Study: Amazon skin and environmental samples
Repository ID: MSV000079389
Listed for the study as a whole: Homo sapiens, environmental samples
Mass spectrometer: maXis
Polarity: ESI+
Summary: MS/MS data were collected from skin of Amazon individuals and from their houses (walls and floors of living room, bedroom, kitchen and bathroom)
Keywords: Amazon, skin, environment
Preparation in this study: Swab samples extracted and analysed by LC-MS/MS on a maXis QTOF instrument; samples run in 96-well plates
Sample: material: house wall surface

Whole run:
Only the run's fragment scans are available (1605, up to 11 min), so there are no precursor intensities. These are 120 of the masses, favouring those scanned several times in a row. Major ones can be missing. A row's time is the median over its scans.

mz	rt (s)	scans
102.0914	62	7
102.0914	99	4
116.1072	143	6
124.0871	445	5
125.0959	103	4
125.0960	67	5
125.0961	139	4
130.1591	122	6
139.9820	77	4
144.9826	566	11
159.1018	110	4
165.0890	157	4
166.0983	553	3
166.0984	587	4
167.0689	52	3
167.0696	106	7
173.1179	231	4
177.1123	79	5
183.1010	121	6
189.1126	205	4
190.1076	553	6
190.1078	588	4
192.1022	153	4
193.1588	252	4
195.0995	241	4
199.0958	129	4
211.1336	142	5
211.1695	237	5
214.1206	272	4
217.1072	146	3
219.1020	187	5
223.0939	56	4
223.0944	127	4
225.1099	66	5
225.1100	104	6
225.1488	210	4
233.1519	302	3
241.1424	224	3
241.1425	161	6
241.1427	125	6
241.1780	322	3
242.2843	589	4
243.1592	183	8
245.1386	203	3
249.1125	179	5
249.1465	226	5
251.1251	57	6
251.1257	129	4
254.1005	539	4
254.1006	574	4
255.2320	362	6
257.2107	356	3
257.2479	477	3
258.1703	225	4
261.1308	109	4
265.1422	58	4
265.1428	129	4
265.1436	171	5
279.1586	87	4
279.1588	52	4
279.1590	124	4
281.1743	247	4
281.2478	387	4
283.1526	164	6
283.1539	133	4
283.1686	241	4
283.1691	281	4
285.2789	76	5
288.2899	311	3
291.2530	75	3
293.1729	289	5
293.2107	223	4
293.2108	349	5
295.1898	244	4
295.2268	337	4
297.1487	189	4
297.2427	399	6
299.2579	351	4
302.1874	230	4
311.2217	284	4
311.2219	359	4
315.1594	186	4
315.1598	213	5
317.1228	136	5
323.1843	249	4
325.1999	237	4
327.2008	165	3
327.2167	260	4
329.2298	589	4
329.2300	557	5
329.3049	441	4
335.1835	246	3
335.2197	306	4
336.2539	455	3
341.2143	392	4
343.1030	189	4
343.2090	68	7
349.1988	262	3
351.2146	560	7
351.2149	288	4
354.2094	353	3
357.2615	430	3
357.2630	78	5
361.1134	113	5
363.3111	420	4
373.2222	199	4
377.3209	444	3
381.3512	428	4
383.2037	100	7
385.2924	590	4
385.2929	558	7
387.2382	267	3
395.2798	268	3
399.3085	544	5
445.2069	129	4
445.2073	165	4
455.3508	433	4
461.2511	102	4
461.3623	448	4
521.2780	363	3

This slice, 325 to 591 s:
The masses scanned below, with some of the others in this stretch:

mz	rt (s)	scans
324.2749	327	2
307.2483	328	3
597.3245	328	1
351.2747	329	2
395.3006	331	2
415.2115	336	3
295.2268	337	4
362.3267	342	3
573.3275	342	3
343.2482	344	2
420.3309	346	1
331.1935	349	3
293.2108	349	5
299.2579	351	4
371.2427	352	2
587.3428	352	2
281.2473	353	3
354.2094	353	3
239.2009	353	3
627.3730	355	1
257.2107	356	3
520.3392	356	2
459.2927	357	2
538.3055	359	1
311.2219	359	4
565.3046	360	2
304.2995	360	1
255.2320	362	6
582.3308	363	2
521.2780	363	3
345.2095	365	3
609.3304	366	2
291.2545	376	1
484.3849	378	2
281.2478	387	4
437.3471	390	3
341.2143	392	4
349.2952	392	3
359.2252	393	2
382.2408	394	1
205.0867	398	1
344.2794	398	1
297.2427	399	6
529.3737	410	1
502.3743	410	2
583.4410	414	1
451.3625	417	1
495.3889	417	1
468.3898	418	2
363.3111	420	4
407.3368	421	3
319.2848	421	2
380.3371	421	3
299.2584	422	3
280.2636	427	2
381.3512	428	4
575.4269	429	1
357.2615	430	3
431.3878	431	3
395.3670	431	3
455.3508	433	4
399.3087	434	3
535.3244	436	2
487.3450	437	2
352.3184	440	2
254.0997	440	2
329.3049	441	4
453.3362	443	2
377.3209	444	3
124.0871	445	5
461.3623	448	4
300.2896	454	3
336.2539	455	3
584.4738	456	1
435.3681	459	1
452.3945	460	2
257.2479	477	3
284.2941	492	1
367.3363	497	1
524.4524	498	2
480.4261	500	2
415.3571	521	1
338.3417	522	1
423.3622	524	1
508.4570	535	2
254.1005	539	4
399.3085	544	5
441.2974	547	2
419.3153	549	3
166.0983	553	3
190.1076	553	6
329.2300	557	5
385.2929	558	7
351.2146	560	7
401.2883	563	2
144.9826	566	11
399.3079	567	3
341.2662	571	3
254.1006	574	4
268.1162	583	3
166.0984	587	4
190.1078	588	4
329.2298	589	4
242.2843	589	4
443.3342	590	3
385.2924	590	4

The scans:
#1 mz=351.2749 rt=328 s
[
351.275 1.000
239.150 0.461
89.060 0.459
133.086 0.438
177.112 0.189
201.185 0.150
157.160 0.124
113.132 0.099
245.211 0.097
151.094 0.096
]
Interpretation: Likely formula C18H38O6 ([M+H]+, ion C18H39O6+). Estimated probability 0.98. Likely class: Organooxygen compounds.
Ranked candidates for C18H38O6 [M+H]+: 27% 3,6,9,12,15-Pentaoxatricosan-1-ol, CCCCCCCCOCCOCCOCCOCCOCCO; 73% not listed
Fragment ions: 351.275: C18H39O6+ (precursor); 245.211: C14H29O3+; 239.150: C10H23O6+; 201.185: C12H25O2+; 177.112: C8H17O4+; 157.160: C10H21O+; 133.086: C6H13O3+; 113.132: C8H17+; 89.060: C4H9O2+

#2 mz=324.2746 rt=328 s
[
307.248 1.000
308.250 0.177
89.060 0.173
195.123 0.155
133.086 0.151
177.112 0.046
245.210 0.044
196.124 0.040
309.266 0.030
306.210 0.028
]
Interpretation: Likely formula C16H34O5 ([M+NH4]+, ion C16H38NO5+). Estimated probability 0.95. Likely class: Organooxygen compounds.
Ranked candidates for C16H34O5 [M+NH4]+: 47% CCCCCCCCOCCOCCOCCOCCO; 11% 2-[2-[2-[2-(6-methylheptoxy)ethoxy]ethoxy]ethoxy]ethanol, CC(C)CCCCCOCCOCCOCCOCCO; 9% 2-[2-[2-[2-(5-methylheptoxy)ethoxy]ethoxy]ethoxy]ethanol, CCC(C)CCCCOCCOCCOCCOCCO; 6% 2-[2-[2-[2-(3-methylheptoxy)ethoxy]ethoxy]ethoxy]ethanol, CCCCC(C)CCOCCOCCOCCOCCO; 27% not listed
Fragment ions: 307.248: C16H35O5+ (loss of NH3); 245.210: C14H29O3+; 195.123: C8H19O5+; 177.112: C8H17O4+; 133.086: C6H13O3+; 89.060: C4H9O2+

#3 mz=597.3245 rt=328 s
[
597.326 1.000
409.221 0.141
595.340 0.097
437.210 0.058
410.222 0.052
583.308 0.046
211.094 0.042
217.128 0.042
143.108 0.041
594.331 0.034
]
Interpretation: Tentative composition C29H50NaO11+. Another ion of the same compound would help confirm this.

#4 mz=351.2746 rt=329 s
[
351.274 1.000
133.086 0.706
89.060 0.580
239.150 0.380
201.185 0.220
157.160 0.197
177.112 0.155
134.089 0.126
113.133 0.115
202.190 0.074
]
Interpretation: Likely formula C18H38O6 ([M+H]+, ion C18H39O6+). Estimated probability 0.96. Likely class: Organooxygen compounds.
Ranked candidates for C18H38O6 [M+H]+: 27% 3,6,9,12,15-Pentaoxatricosan-1-ol, CCCCCCCCOCCOCCOCCOCCOCCO; 73% not listed
Fragment ions: 351.274: C18H39O6+ (precursor); 239.150: C10H23O6+; 201.185: C12H25O2+; 177.112: C8H17O4+; 157.160: C10H21O+; 133.086: C6H13O3+; 113.133: C8H17+; 89.060: C4H9O2+

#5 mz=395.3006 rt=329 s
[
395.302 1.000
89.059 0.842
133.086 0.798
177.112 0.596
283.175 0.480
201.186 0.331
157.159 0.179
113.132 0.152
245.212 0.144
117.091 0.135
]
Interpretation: Likely formula C20H42O7 ([M+H]+, ion C20H43O7+). Estimated probability 0.96. Likely class: Organooxygen compounds.
Ranked candidates for C20H42O7 [M+H]+: 27% CCCCCCCCOCCOCCOCCOCCOCCOCCO; 73% not listed
Fragment ions: 395.302: C20H43O7+ (precursor); 283.175: C12H27O7+; 245.212: C14H29O3+; 201.186: C12H25O2+; 177.112: C8H17O4+; 157.159: C10H21O+; 133.086: C6H13O3+; 117.091: C6H13O2+; 113.132: C8H17+; 89.059: C4H9O2+

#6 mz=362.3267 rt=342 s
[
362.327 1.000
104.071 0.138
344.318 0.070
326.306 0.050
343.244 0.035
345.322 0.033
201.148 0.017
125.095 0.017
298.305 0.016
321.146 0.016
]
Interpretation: Composition C20H44NO4+; not identified further. Estimated probability 0.90.
Ranked candidates for C20H43NO4 [M+H]+: 11% 2-hydroxy-N,N-bis(2-hydroxyethyl)hexadecan-1-amine oxide, CCCCCCCCCCCCCCC(O)C[N+]([O-])(CCO)CCO; 3% CC(C)CCCCCCCCCCOCCC[N+]([O-])(CCO)CCO; 3% N,N-bis(2-hydroxyethyl)-3-tridecoxypropan-1-amine oxide, CCCCCCCCCCCCCOCCC[N+]([O-])(CCO)CCO; 83% not listed
Fragment ions: 362.327: C20H44NO4+ (precursor); 326.306: C20H40NO2+ (loss of 2 H2O); 104.071: C4H10NO2+

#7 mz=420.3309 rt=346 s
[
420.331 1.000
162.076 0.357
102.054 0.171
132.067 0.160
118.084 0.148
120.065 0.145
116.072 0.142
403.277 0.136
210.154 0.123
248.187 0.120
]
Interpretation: Small ions: 120.065 C4H10NO3+, 102.054 C4H8NO2+. No formula scored well. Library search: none.

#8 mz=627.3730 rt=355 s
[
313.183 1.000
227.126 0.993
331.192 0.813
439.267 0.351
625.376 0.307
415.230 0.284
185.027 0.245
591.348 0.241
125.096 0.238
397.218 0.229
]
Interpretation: No formula scored well. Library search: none.

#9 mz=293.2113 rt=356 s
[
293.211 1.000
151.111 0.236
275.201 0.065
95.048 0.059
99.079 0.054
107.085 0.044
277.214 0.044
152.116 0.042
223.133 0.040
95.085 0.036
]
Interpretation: Composition C18H29O3+; not identified further. Estimated probability 0.99.
Fragment ions: 293.211: C18H29O3+ (precursor); 275.201: C18H27O2+ (loss of H2O); 223.133: C13H19O3+ (loss of C5H10); 151.111: C10H15O+; 107.085: C8H11+; 95.085: C7H11+

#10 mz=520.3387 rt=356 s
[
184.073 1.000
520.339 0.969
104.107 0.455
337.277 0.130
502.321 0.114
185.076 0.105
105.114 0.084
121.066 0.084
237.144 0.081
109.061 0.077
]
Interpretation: [M+H]+ of LPC 18:2, C26H50NO7P (rule-based lipid annotation). Double-bond position and branching are not determined.
Fragment ions: 520.339: C26H51NO7P+ (precursor); 337.277: C24H35N+•; 184.073: C5H15NO4P+; 104.107: C5H14NO+

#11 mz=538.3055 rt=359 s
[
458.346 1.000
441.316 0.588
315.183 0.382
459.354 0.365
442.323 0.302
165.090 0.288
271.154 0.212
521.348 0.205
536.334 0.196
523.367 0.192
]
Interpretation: Mass differences fit SO3 to 458.346. Ranked ion formulas (unconfirmed): C25H50NO7P2+ 0.14. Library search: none.

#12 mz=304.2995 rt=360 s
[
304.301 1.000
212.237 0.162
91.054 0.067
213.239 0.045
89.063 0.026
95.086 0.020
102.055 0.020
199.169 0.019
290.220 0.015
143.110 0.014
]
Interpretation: Composition C21H38N+; not identified further. Estimated probability 1.00. Likely class: Benzene and substituted derivatives.
Fragment ions: 304.301: C21H38N+ (precursor); 212.237: C14H30N+ (loss of C7H8); 95.086: C7H11+; 91.054: C7H7+

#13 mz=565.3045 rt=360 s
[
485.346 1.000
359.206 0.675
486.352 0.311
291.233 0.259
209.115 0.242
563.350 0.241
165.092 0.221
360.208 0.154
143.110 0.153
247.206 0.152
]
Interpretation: Mass differences fit SO3 to 485.346. No formula scored well. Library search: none.

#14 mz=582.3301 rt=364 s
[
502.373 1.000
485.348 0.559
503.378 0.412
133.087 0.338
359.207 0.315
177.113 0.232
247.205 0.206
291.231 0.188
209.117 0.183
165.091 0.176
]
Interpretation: Mass differences fit SO3 to 502.373. Small ions: 133.087 C6H13O3+. Often a marker: 133.087 (polyethylene glycol unit); isomers are possible. No formula scored well. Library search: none.

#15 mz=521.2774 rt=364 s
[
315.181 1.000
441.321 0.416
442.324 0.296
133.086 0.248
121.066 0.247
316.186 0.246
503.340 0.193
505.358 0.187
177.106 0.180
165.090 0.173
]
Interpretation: Tentative composition C29H37N4O5+. The call may need more than this one scan.

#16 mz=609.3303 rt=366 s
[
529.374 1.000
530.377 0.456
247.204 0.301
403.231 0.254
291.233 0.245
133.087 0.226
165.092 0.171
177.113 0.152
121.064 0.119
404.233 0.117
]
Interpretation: Tentatively CCCCCCCCCc1ccc(OCCOCCOCCOCCOCCOCCOCCOS(=O)(=O)O)cc1 or a related isomer (C29H52O11S, [M+H]+). Estimated probability 0.51.
Ranked candidates for C29H52O11S [M+H]+: 39% CCCCCCCCCc1ccc(OCCOCCOCCOCCOCCOCCOCCOS(=O)(=O)O)cc1; 61% not listed
Fragment ions: 529.374: C29H53O8+ (loss of SO3); 403.231: C20H35O8+; 291.233: C19H31O2+; 247.204: C17H27O+; 177.113: C8H17O4+; 165.092: C10H13O2+; 133.087: C6H13O3+; 121.064: C8H9O+

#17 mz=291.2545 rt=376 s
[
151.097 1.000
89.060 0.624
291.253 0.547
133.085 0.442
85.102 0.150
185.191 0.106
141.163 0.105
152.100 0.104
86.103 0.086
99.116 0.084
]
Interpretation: Likely formula C16H34O4 ([M+H]+, ion C16H35O4+). Estimated probability 0.92. Likely class: Organooxygen compounds.
Fragment ions: 291.253: C16H35O4+ (precursor); 185.191: C12H25O+; 151.097: C6H15O4+; 141.163: C10H21+; 99.116: C7H15+; 85.102: C6H13+

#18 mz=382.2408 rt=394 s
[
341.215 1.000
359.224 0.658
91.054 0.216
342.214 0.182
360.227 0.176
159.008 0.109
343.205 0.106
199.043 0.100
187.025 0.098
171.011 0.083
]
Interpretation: Small ions: 91.054 C7H7+. Often a marker: 91.054 (benzyl or tropylium); isomers are possible. No formula scored well. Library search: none.

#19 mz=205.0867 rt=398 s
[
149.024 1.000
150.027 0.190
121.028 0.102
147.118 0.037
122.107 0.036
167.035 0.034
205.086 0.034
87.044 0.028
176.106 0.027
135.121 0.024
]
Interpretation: Composition C12H13O3+; not identified further. This scan alone may not settle the call. Estimated probability 0.96.
Fragment ions: 205.086: C12H13O3+ (precursor); 149.024: C8H5O3+ (loss of C4H8); 121.028: C7H5O2+ (loss of C5H8O)

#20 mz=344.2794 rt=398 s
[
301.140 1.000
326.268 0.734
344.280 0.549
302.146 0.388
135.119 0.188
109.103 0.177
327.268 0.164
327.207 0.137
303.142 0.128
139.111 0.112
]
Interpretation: Tentative composition C19H38NO4+. Some main peaks are unassigned, so the spectrum may be mixed.

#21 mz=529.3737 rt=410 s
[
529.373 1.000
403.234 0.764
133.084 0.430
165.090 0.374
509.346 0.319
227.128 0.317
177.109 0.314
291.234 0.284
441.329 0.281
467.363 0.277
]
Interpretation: Tentative composition C29H53O8+. This scan alone may not settle the call.

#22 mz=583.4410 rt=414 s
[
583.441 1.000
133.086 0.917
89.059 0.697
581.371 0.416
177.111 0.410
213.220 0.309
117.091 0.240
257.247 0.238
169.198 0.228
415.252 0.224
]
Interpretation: [M+H]+ of C30H62O10; probably Polidocanol, CCCCCCCCCCCCOCCOCCOCCOCCOCCOCCOCCOCCOCCO or a near isomer.

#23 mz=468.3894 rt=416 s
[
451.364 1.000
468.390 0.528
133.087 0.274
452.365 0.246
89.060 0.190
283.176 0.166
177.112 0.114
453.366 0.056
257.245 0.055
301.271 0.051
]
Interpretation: Tentatively Hexaethylene glycol monododecyl ether, CCCCCCCCCCCCOCCOCCOCCOCCOCCOCCO or a related isomer (C24H50O7, [M+NH4]+). Estimated probability 0.69. Likely class: Organooxygen compounds.
Fragment ions: 468.390: C24H54NO7+ (precursor); 451.364: C24H51O7+ (loss of NH3); 283.176: C12H27O7+

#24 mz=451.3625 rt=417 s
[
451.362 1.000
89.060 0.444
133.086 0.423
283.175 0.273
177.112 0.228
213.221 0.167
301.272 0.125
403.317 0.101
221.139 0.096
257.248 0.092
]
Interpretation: Elutes with scan 23, and the two masses fit one molecule, C24H50O7, as [M+NH4]+ there and [M+H]+ here. That would make the ion C24H51O7+.
Ranked candidates for C24H50O7 [M+H]+: 46% Hexaethylene glycol monododecyl ether, CCCCCCCCCCCCOCCOCCOCCOCCOCCOCCO; 54% not listed
Fragment ions: 451.362: C24H51O7+ (precursor); 301.272: C18H37O3+; 283.175: C12H27O7+; 257.248: C16H33O2+; 213.221: C14H29O+

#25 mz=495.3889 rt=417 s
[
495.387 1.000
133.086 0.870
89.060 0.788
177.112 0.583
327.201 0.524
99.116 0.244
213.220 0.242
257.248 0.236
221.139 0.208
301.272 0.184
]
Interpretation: Likely formula C26H54O8 ([M+H]+, ion C26H55O8+). Estimated probability 0.92. Likely class: Organooxygen compounds.
Ranked candidates for C26H54O8 [M+H]+: 48% Dodecylheptaglycol, CCCCCCCCCCCCOCCOCCOCCOCCOCCOCCOCCO; 52% not listed
Fragment ions: 495.387: C26H55O8+ (precursor); 327.201: C14H31O8+; 301.272: C18H37O3+; 257.248: C16H33O2+; 221.139: C10H21O5+; 213.220: C14H29O+; 177.112: C8H17O4+; 133.086: C6H13O3+; 99.116: C7H15+; 89.060: C4H9O2+

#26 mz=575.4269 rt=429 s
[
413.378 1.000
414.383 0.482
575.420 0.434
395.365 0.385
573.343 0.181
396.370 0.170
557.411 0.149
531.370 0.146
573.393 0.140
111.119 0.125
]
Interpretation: Mass differences fit C6H12O6 to 395.365. No formula scored well. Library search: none.

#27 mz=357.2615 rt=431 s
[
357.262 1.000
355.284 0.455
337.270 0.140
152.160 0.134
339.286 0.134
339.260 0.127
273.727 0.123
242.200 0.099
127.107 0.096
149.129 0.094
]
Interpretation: No formula scored well. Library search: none.

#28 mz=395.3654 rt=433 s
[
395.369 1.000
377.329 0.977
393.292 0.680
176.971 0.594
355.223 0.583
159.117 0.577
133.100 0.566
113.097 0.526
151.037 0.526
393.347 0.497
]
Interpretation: Tentative composition C29H47+. This scan alone may not settle the call. Some main peaks are unassigned, so the spectrum may be mixed.

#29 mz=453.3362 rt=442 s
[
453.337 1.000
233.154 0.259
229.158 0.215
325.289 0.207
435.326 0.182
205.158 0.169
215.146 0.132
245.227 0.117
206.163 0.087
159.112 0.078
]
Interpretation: Composition C30H45O3+; not identified further. Estimated probability 0.95.
Fragment ions: 453.337: C30H45O3+ (precursor); 435.326: C30H43O2+ (loss of H2O); 325.289: C24H37+; 245.227: C18H29+; 233.154: C15H21O2+; 229.158: C16H21O+; 205.158: C14H21O+

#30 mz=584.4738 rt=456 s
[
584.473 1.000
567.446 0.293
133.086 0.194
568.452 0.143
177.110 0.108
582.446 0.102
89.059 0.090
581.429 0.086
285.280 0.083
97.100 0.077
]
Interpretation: Likely formula C30H62O9 ([M+NH4]+, ion C30H66NO9+).

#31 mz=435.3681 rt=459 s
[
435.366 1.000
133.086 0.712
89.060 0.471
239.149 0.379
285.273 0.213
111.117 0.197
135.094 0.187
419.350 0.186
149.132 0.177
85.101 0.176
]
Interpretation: Tentative composition C24H51O6+. This scan alone may not settle the call.

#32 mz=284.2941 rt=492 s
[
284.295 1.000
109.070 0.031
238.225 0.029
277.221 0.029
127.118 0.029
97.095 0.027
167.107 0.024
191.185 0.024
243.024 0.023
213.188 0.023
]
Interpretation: Tentative composition C18H38NO+. This scan alone may not settle the call.

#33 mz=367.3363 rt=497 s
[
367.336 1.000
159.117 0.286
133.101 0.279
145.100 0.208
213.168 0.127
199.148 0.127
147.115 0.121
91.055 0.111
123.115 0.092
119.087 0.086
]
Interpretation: Composition C27H43+; not identified further. Estimated probability 0.99. Likely class: Steroids and steroid derivatives.
Ranked candidates for C27H46O2 [M+H-2H2O]+: 6% CC(C)CCCC(C)C1CCC2(O)C3CC=C4CC(O)CCC4(C)C3CCC12C; 4% 7alpha-Hydroxycholesterol, CC(C)CCCC(C)C1CCC2C3C(O)C=C4CC(O)CCC4(C)C3CCC12C; 90% not listed
Fragment ions: 367.336: C27H43+ (precursor); 199.148: C15H19+; 159.117: C12H15+; 145.100: C11H13+; 133.101: C10H13+; 91.055: C7H7+

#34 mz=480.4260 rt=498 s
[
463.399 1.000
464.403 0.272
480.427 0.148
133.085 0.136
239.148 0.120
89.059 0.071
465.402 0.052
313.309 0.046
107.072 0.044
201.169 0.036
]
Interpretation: Likely formula C26H54O6 ([M+NH4]+, ion C26H58NO6+). Estimated probability 0.95. Likely class: Organooxygen compounds.
Ranked candidates for C26H54O6 [M+NH4]+: 46% 2-[2-[2-[2-(2-hexadecoxyethoxy)ethoxy]ethoxy]ethoxy]ethanol, CCCCCCCCCCCCCCCCOCCOCCOCCOCCOCCO; 54% not listed
Fragment ions: 480.427: C26H58NO6+ (precursor); 463.399: C26H55O6+ (loss of NH3); 239.148: C10H23O6+

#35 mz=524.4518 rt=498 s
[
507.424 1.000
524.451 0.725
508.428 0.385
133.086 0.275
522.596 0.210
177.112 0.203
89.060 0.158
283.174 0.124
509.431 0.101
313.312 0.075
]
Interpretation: Likely formula C28H58O7 ([M+NH4]+, ion C28H62NO7+). Estimated probability 0.95.
Ranked candidates for C28H58O7 [M+NH4]+: 52% CCCCCCCCCCCCCCCCOCCOCCOCCOCCOCCOCCO; 48% not listed
Fragment ions: 524.451: C28H62NO7+ (precursor); 507.424: C28H59O7+ (loss of NH3); 283.174: C12H27O7+

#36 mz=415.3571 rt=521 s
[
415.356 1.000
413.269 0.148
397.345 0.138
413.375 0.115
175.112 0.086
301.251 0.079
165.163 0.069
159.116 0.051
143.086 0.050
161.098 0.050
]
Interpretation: Tentative composition C28H47O2+.

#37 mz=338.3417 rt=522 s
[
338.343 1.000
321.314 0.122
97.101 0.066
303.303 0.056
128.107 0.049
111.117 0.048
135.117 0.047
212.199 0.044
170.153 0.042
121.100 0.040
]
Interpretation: Likely formula C22H43NO ([M+H]+, ion C22H44NO+). Estimated probability 0.96. Likely class: Fatty Acyls.
Fragment ions: 338.343: C22H44NO+ (precursor); 321.314: C22H41O+ (loss of NH3); 303.303: C22H39+ (loss of H2O + NH3); 135.117: C10H15+; 128.107: C7H14NO+; 121.100: C9H13+; 111.117: C8H15+; 97.101: C7H13+

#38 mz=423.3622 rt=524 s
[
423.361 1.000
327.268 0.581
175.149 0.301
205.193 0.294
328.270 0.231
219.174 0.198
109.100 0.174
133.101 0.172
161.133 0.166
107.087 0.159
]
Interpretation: Composition C30H47O+; not identified further. Estimated probability 0.97.
Fragment ions: 423.361: C30H47O+ (precursor); 327.268: C23H35O+ (loss of C7H12); 219.174: C15H23O+; 175.149: C13H19+; 161.133: C12H17+; 133.101: C10H13+; 107.087: C8H11+

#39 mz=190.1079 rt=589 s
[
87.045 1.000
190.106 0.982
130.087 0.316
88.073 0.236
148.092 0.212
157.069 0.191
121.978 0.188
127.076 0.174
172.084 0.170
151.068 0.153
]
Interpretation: Composition C8H16NO4+; not identified further. Estimated probability 0.97.
Fragment ions: 190.106: C8H16NO4+ (precursor); 130.087: C6H12NO2+ (loss of C2H4O2); 127.076: C7H11O2+ (loss of CH5NO2); 87.045: C4H7O2+

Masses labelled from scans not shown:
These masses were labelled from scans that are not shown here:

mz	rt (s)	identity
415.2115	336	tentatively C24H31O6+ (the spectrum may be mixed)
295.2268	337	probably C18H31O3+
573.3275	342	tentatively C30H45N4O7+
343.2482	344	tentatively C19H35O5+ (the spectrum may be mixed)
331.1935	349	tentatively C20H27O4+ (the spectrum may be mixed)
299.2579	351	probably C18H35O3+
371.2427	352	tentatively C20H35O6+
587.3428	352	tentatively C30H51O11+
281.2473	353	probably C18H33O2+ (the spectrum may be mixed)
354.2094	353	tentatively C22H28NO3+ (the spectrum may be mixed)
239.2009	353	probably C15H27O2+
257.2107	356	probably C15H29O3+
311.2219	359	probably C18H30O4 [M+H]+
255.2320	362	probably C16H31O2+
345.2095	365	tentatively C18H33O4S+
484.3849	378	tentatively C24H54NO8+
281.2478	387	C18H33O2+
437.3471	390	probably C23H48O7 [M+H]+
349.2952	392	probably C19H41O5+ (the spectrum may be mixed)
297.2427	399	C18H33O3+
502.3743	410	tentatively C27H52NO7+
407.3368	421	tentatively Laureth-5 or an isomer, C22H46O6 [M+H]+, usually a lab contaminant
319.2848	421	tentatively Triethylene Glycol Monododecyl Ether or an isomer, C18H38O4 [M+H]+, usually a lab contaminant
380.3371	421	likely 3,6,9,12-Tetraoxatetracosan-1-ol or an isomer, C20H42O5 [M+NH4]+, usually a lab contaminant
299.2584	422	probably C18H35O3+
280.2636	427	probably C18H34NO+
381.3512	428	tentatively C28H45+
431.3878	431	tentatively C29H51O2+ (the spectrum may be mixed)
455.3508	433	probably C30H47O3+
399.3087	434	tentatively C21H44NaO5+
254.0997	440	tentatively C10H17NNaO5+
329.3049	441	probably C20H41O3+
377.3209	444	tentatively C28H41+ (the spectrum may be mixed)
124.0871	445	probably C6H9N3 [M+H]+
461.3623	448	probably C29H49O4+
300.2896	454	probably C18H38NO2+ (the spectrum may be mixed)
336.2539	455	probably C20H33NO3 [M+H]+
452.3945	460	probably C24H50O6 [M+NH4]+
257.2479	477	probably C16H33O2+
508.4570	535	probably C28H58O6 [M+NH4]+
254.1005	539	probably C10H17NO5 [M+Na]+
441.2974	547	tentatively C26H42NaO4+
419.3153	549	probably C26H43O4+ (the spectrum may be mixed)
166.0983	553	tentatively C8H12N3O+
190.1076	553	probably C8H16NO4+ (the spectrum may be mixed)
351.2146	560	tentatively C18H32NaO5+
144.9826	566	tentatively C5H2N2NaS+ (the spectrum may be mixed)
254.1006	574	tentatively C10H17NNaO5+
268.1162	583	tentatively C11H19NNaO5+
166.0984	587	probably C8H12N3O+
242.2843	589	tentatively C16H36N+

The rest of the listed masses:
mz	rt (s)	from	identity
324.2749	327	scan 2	probably C16H34O5 [M+NH4]+
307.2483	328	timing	probably [M+H]+ of the molecule that gives 324.2749 (C16H34O5)
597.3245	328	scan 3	tentatively C29H50NaO11+
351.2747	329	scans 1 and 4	probably C18H38O6 [M+H]+, in a PEG-type series, so probably a contaminant
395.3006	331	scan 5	probably C20H42O7 [M+H]+, in a PEG-type series, so probably a contaminant
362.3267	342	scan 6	C20H44NO4+
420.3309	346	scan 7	unlabelled
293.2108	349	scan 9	C18H29O3+
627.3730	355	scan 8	unlabelled
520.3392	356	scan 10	LPC 18:2, C26H50NO7P [M+H]+
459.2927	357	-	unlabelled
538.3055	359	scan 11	unlabelled
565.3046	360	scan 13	unlabelled
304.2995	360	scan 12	C21H38N+
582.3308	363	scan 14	unlabelled
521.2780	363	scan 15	tentatively C29H37N4O5+
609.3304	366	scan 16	tentatively CCCCCCCCCc1ccc(OCCOCCOCCOCCOCCOCCOCCOS(=O)(=O)O)cc1 or an isomer, C29H52O11S [M+H]+, usually a lab contaminant
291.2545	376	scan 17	probably C16H34O4 [M+H]+
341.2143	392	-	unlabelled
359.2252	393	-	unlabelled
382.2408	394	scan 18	unlabelled
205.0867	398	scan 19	probably C12H13O3+
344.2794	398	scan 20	tentatively C19H38NO4+ (the spectrum may be mixed)
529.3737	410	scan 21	tentatively C29H53O8+
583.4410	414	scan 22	likely Polidocanol or an isomer, C30H62O10 [M+H]+, usually a lab contaminant
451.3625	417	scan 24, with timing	probably [M+H]+ of the molecule that gives 468.3898 (tentatively Hexaethylene glycol monododecyl ether or an isomer), usually a lab contaminant
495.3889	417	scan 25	probably C26H54O8 [M+H]+, in a PEG-type series, so probably a contaminant
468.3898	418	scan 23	tentatively Hexaethylene glycol monododecyl ether or an isomer, C24H50O7 [M+NH4]+, usually a lab contaminant
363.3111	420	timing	probably [M+H]+ of the molecule that gives 380.3371 (likely 3,6,9,12-Tetraoxatetracosan-1-ol or an isomer), usually a lab contaminant
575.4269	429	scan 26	unlabelled
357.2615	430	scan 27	unlabelled
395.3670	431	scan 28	tentatively C29H47+ (the spectrum may be mixed)
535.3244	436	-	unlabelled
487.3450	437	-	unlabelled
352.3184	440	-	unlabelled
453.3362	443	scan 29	C30H45O3+
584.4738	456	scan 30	probably C30H62O9 [M+NH4]+
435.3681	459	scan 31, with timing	probably [M+H]+ of the molecule that gives 452.3945 (C24H50O6)
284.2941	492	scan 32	tentatively C18H38NO+
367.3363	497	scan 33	C27H43+
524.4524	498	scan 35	probably C28H58O7 [M+NH4]+
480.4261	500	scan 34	probably C26H54O6 [M+NH4]+
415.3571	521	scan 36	tentatively C28H47O2+
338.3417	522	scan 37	probably C22H43NO [M+H]+
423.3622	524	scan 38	C30H47O+
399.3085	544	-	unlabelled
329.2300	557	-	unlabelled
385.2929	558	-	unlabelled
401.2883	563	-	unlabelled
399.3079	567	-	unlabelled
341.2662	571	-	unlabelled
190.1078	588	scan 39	C8H16NO4+
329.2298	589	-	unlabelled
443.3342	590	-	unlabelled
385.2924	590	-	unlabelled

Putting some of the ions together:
- At 327 s, 2 masses probably come from one molecule, C16H34O5: 324.2749 [M+NH4]+ and 307.2483 [M+H]+.
- At 418 s, 2 masses probably come from one molecule, tentatively Hexaethylene glycol monododecyl ether or an isomer (C24H50O7), usually a lab contaminant: 468.3898 [M+NH4]+ and 451.3625 [M+H]+.
- At 421 s, 2 masses probably come from one molecule, likely 3,6,9,12-Tetraoxatetracosan-1-ol or an isomer (C20H42O5), usually a lab contaminant: 380.3371 [M+NH4]+ and 363.3111 [M+H]+.
- At 460 s, 2 masses probably come from one molecule, C24H50O6: 452.3945 [M+NH4]+ and 435.3681 [M+H]+.